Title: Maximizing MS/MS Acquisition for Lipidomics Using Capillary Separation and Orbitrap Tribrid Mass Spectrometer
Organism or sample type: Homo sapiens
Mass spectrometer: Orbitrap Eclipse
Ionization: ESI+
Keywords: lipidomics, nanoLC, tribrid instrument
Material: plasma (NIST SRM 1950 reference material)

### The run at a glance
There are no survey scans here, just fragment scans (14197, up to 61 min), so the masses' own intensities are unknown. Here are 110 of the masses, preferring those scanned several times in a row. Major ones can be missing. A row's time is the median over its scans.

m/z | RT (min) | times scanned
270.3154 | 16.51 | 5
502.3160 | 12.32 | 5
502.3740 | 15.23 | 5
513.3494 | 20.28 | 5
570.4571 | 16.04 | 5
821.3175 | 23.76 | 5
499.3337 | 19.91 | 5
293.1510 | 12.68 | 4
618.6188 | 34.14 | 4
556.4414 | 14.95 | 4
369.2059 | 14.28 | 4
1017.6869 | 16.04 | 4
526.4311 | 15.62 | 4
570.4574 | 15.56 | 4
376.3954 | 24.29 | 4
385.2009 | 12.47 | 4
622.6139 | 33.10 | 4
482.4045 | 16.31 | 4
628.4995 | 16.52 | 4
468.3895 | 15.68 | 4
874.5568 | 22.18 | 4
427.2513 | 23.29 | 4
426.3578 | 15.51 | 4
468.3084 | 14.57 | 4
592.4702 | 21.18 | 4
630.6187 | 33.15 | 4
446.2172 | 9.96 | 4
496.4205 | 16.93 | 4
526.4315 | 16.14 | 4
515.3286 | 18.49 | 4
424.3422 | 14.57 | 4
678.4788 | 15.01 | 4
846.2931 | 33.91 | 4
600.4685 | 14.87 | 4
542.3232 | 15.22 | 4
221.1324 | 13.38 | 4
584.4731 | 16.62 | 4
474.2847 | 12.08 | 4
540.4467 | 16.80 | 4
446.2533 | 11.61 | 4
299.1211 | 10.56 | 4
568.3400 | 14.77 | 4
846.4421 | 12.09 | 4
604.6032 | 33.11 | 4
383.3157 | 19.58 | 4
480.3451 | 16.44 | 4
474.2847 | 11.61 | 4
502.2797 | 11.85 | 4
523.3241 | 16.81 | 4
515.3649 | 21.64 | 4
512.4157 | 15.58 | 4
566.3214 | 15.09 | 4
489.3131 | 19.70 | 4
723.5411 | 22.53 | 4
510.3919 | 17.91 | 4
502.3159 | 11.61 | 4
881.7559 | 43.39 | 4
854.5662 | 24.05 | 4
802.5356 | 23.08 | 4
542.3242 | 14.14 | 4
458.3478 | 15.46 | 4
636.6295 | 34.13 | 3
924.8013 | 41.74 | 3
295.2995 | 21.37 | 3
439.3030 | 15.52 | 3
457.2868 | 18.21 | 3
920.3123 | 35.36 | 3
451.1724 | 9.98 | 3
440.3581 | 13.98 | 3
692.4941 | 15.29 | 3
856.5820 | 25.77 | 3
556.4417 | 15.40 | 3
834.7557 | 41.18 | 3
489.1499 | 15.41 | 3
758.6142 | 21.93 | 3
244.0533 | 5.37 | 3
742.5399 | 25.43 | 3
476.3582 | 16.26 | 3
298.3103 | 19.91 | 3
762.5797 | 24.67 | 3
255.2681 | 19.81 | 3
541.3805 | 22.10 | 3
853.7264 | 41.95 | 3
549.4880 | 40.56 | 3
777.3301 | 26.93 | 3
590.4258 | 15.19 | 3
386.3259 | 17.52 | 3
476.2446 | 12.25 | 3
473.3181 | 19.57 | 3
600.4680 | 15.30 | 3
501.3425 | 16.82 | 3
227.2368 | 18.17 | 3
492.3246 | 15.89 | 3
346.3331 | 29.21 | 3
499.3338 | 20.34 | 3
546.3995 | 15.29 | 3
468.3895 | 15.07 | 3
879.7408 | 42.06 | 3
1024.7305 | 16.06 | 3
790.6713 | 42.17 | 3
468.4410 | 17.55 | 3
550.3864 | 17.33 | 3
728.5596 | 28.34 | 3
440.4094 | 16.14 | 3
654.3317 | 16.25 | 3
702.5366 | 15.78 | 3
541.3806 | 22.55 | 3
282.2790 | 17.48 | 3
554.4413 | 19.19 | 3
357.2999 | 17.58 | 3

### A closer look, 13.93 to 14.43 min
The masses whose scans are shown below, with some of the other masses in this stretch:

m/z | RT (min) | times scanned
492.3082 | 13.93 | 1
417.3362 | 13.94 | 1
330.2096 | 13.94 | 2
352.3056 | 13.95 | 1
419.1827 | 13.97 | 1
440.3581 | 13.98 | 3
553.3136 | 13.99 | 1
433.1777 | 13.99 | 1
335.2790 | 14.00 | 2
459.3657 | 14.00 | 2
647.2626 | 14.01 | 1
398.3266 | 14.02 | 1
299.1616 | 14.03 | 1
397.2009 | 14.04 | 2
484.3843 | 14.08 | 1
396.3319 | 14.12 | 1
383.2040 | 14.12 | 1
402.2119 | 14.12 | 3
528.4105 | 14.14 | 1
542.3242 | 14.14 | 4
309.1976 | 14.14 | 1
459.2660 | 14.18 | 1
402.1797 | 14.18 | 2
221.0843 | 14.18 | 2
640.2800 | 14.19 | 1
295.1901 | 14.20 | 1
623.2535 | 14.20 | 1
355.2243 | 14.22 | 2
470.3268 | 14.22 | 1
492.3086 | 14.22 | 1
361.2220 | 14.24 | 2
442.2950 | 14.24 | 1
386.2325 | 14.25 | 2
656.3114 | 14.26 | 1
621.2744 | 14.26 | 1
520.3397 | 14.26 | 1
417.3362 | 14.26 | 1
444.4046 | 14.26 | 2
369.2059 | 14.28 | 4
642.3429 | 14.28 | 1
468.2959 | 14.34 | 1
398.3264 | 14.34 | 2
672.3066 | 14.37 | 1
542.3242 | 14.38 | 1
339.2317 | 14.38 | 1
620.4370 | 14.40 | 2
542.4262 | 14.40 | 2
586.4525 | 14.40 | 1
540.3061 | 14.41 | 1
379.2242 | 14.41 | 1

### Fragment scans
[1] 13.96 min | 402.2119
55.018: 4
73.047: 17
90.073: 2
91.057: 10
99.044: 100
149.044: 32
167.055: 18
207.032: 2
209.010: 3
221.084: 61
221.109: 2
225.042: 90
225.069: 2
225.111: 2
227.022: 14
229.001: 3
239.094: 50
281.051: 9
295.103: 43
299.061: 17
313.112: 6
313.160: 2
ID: Likely siloxane background ion.

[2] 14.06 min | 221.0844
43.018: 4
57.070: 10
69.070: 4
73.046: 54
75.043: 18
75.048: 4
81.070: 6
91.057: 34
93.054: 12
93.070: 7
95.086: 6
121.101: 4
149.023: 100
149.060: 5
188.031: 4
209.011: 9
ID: By mass alone: 95.086 C7H11+, 93.070 C7H9+, 93.054 C3H9O3+, 81.070 C6H9+, 75.043 C3H7O2+, 57.070 C4H9+. No confident formula. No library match.

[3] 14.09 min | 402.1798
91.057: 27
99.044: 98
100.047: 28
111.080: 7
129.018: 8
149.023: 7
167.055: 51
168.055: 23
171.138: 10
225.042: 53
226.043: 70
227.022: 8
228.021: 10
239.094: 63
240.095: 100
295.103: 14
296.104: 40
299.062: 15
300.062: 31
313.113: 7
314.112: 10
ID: By mass alone: 171.138 C10H19O2+, 129.018 C5H5O4+, 111.080 C7H11O+, 99.044 C5H7O2+. No confident formula. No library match.

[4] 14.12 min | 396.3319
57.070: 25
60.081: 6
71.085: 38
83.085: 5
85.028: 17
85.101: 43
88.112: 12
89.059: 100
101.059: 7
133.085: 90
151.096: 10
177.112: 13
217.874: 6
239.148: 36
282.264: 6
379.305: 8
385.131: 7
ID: [M+NH4]+ of C20H42O6; a weak lead is 2-[2-[2-[2-(2-decoxyethoxy)ethoxy]ethoxy]ethoxy]ethanol, CCCCCCCCCCOCCOCCOCCOCCOCCO or something close to it. Likely class: Organooxygen compounds.
Assigned peaks: 57.070 = C4H9+; 71.085 = C5H11+; 83.085 = C6H11+; 85.028 = C4H5O2+; 85.101 = C6H13+; 89.059 = C4H9O2+; 101.059 = C5H9O2+; 133.085 = C6H13O3+; 151.096 = C6H15O4+; 177.112 = C8H17O4+; 239.148 = C10H23O6+; 379.305 = C20H43O6+ loss of NH3

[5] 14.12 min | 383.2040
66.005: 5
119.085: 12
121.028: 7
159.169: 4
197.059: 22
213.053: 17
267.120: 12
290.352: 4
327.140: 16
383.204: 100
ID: The ion is C18H32NaO7+.

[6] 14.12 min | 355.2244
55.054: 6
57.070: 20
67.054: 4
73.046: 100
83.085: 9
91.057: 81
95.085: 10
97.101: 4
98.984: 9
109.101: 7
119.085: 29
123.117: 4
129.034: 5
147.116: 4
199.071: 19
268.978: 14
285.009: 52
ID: By mass alone: 119.085 C9H11+, 109.101 C8H13+, 95.085 C7H11+, 83.085 C6H11+, 57.070 C4H9+, 55.054 C4H7+. No confident formula. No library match.

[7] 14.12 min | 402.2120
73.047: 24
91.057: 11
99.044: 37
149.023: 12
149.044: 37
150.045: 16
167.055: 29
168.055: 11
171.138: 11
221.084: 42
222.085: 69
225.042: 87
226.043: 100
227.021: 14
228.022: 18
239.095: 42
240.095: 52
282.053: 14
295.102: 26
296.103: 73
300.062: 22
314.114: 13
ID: Likely siloxane background ion. A better scan would help confirm this.

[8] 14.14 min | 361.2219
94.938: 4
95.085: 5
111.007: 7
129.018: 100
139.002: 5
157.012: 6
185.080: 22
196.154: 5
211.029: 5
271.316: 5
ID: Level 2: Tributyl citrate | C18H32O7 | [M+H]+ | O=C(CC(O)(CC(=O)OCCCC)C(=O)OCCCC)OCCCC.
Assigned peaks: 111.007 = C5H3O3+; 129.018 = C5H5O4+; 157.012 = C6H5O5+; 185.080 = C9H13O4+

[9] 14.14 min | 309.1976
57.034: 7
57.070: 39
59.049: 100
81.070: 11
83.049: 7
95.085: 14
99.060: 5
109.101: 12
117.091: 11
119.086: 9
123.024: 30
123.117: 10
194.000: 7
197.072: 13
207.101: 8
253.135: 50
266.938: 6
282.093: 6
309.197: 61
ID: Neutral losses: C4H8 to 253.135. By mass alone: 123.117 C9H15+, 119.086 C9H11+, 109.101 C8H13+, 95.085 C7H11+, 83.049 C5H7O+, 81.070 C6H9+, 59.049 C3H7O+, 57.070 C4H9+, 57.034 C3H5O+. Ranked ion formulas (unconfirmed): C18H30O2P+ 0.09. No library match.

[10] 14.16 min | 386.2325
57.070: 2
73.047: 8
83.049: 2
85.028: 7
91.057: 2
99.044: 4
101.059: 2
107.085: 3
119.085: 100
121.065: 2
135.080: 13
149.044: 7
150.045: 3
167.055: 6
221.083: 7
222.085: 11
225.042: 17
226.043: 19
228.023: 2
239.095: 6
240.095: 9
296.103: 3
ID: Best ion formula, uncertain: C23H32NO4+.
Assigned peaks: 85.028 = C4H5O2+; 119.085 = C9H11+; 135.080 = C9H11O+

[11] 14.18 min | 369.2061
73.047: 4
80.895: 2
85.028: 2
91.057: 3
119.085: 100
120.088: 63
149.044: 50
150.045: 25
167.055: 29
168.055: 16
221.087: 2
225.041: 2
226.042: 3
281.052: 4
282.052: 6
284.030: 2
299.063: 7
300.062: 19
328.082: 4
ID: Reads as magnesium adduct ion (MgC17H33N2O3S+).

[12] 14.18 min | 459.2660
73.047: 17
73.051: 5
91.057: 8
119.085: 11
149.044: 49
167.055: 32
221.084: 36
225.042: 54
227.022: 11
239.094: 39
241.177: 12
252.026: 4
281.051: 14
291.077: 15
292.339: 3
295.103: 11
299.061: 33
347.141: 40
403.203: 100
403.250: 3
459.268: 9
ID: Neutral losses: C4H8 to 403.203. By mass alone: 149.044 C5H9O5+, 119.085 C9H11+. No confident formula. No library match.

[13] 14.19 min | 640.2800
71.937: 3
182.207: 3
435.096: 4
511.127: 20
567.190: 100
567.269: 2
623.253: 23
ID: Best ion formula, uncertain: C32H42N5O7S+.
Assigned peaks: 511.127 = C24H23N4O7S+; 567.190 = C28H31N4O7S+ loss of C4H11N; 623.253 = C32H39N4O7S+ loss of NH3

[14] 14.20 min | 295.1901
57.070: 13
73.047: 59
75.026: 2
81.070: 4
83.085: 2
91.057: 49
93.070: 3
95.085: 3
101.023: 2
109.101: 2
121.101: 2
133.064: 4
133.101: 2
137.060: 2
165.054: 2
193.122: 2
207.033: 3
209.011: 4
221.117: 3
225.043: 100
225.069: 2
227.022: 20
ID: Likely siloxane background ion.

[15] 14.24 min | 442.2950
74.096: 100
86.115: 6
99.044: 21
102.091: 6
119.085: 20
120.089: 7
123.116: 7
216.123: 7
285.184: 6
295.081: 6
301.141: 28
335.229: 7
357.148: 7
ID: Ranked ion formulas (unconfirmed): C27H40NO4+ 0.65. Top candidate: [M+H]+ of C27H39NO4. Under C27H40NO4+: fragments: 285.184 C19H25O2+, 216.123 C10H18NO4+, 123.116 C9H15+, 119.085 C9H11+, 102.091 C5H12NO+, 99.044 C5H7O2+, 74.096 C4H12N+. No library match.

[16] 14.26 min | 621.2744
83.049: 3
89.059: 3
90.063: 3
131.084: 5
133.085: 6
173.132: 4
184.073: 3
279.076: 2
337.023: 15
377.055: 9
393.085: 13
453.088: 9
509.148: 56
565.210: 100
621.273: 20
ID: Neutral losses: C4H8 to 565.210. Ranked ion formulas (unconfirmed): C28H45O15+ 0.53. Top candidate: [M+H]+ of C28H44O15. Under C28H45O15+: assigned ions: 565.210 C24H37O15+, 509.148 C20H29O15+, 393.085 C11H21O15+, 377.055 C10H17O15+, 133.085 C6H13O3+, 131.084 C10H11+. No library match.

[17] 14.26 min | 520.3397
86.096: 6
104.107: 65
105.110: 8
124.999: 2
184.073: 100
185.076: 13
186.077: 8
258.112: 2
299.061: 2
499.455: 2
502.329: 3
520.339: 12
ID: [M+H]+ of LPC 18:2, C26H50NO7P (rule-based lipid annotation). Double-bond position and branching are not determined.
Assigned peaks: 86.096 = C5H12N+; 104.107 = C5H14NO+; 184.073 = C5H15NO4P+; 520.339 = C26H51NO7P+ (precursor)

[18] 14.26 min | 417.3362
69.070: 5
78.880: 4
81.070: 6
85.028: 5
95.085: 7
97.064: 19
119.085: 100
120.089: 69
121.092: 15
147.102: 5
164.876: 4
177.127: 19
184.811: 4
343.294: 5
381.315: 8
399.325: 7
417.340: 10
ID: Ion C27H45O3+, likely [M+H]+ of C27H44O3; structure open.
Assigned peaks: 69.070 = C5H9+; 81.070 = C6H9+; 85.028 = C4H5O2+; 95.085 = C7H11+; 97.064 = C6H9O+; 119.085 = C9H11+; 147.102 = C7H15O3+; 177.127 = C12H17O+; 381.315 = C27H41O+ loss of 2 H2O; 399.325 = C27H43O2+ loss of H2O

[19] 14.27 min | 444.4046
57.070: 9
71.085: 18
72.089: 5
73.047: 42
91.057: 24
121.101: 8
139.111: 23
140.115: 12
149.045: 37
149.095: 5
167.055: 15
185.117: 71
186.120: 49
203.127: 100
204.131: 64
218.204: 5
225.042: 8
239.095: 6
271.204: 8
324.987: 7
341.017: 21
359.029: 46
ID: Ion C26H54NO4+, likely [M+NH4]+ of C26H50O4; structure open. Some main peaks are unassigned, so the spectrum may be mixed.

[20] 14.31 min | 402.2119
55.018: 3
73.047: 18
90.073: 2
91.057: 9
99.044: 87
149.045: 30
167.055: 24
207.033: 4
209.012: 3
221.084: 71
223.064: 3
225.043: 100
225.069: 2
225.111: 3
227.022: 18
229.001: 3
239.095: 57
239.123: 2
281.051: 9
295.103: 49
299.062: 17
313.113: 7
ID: Likely siloxane background ion.

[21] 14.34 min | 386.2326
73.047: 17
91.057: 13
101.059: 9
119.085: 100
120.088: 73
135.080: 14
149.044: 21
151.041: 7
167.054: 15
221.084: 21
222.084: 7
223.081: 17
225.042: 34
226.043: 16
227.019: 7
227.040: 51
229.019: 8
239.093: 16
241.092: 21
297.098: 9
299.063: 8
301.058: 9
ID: By mass alone: 135.080 C9H11O+, 119.085 C9H11+, 101.059 C5H9O2+. No confident formula. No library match.

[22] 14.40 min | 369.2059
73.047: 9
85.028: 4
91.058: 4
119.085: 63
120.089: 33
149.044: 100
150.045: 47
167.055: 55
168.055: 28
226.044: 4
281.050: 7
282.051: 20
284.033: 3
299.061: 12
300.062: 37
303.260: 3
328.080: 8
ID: Reads as magnesium adduct ion (MgC17H33N2O3S+).

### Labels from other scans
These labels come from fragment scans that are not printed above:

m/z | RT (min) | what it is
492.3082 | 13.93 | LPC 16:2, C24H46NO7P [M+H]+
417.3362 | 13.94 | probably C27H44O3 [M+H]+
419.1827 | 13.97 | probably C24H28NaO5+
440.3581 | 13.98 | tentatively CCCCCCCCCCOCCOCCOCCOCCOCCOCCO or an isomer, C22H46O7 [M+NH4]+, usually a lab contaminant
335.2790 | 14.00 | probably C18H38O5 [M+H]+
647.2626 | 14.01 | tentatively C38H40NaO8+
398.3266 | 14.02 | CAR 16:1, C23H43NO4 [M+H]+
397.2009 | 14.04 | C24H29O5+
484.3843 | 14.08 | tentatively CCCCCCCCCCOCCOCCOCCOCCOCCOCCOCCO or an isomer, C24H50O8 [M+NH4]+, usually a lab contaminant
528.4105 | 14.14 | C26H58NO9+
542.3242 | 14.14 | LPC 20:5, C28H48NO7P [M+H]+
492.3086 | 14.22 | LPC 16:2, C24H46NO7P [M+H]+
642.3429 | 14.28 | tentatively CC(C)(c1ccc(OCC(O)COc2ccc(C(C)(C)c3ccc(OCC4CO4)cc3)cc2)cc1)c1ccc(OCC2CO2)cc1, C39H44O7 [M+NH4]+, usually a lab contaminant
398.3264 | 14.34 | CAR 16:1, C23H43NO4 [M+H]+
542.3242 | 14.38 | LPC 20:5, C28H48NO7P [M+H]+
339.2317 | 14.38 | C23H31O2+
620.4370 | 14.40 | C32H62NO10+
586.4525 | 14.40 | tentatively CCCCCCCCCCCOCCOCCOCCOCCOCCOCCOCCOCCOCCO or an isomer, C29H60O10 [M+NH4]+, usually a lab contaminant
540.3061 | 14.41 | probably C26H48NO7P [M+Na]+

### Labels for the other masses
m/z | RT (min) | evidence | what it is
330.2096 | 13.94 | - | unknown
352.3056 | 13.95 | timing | probably [M+NH4]+ of the molecule that gives 335.2790 (C18H38O5)
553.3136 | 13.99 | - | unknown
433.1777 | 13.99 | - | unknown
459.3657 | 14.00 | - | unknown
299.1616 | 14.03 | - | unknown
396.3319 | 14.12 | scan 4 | tentatively 2-[2-[2-[2-(2-decoxyethoxy)ethoxy]ethoxy]ethoxy]ethanol or an isomer, C20H42O6 [M+NH4]+, usually a lab contaminant
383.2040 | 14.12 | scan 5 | probably C18H32NaO7+
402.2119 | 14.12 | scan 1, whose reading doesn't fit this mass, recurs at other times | unknown (perhaps background, or a peak's tail)
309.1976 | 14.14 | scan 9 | unknown
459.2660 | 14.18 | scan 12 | unknown
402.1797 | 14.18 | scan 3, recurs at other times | unknown (perhaps background, or a peak's tail)
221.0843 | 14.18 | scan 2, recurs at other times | unknown (perhaps background, or a peak's tail)
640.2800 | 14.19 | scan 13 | tentatively C32H42N5O7S+
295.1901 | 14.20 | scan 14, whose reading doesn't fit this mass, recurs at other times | unknown (perhaps background, or a peak's tail)
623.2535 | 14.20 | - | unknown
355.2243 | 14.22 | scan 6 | unknown
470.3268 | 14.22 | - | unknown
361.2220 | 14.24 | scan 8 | putatively Tributyl citrate, C18H32O7 [M+H]+, usually a lab contaminant
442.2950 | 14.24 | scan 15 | unknown
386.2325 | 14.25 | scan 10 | tentatively C23H32NO4+
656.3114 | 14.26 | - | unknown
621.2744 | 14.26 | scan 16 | unknown
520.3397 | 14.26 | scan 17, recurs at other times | LPC 18:2, C26H50NO7P [M+H]+ (perhaps background, or a peak's tail)
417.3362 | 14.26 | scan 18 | probably C27H44O3 [M+H]+
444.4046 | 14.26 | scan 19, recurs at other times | probably C26H50O4 [M+NH4]+ (the spectrum may be mixed) (perhaps background, or a peak's tail)
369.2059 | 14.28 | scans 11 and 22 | probably a magnesium adduct ion
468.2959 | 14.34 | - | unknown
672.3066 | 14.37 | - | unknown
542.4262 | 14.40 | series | probably an ethoxylated polymer, in a series with steps of C2H4O
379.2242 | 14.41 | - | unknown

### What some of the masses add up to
- At 14.00 min, 2 masses probably come from one molecule, C18H38O5: 335.2790 [M+H]+ and 352.3056 [M+NH4]+.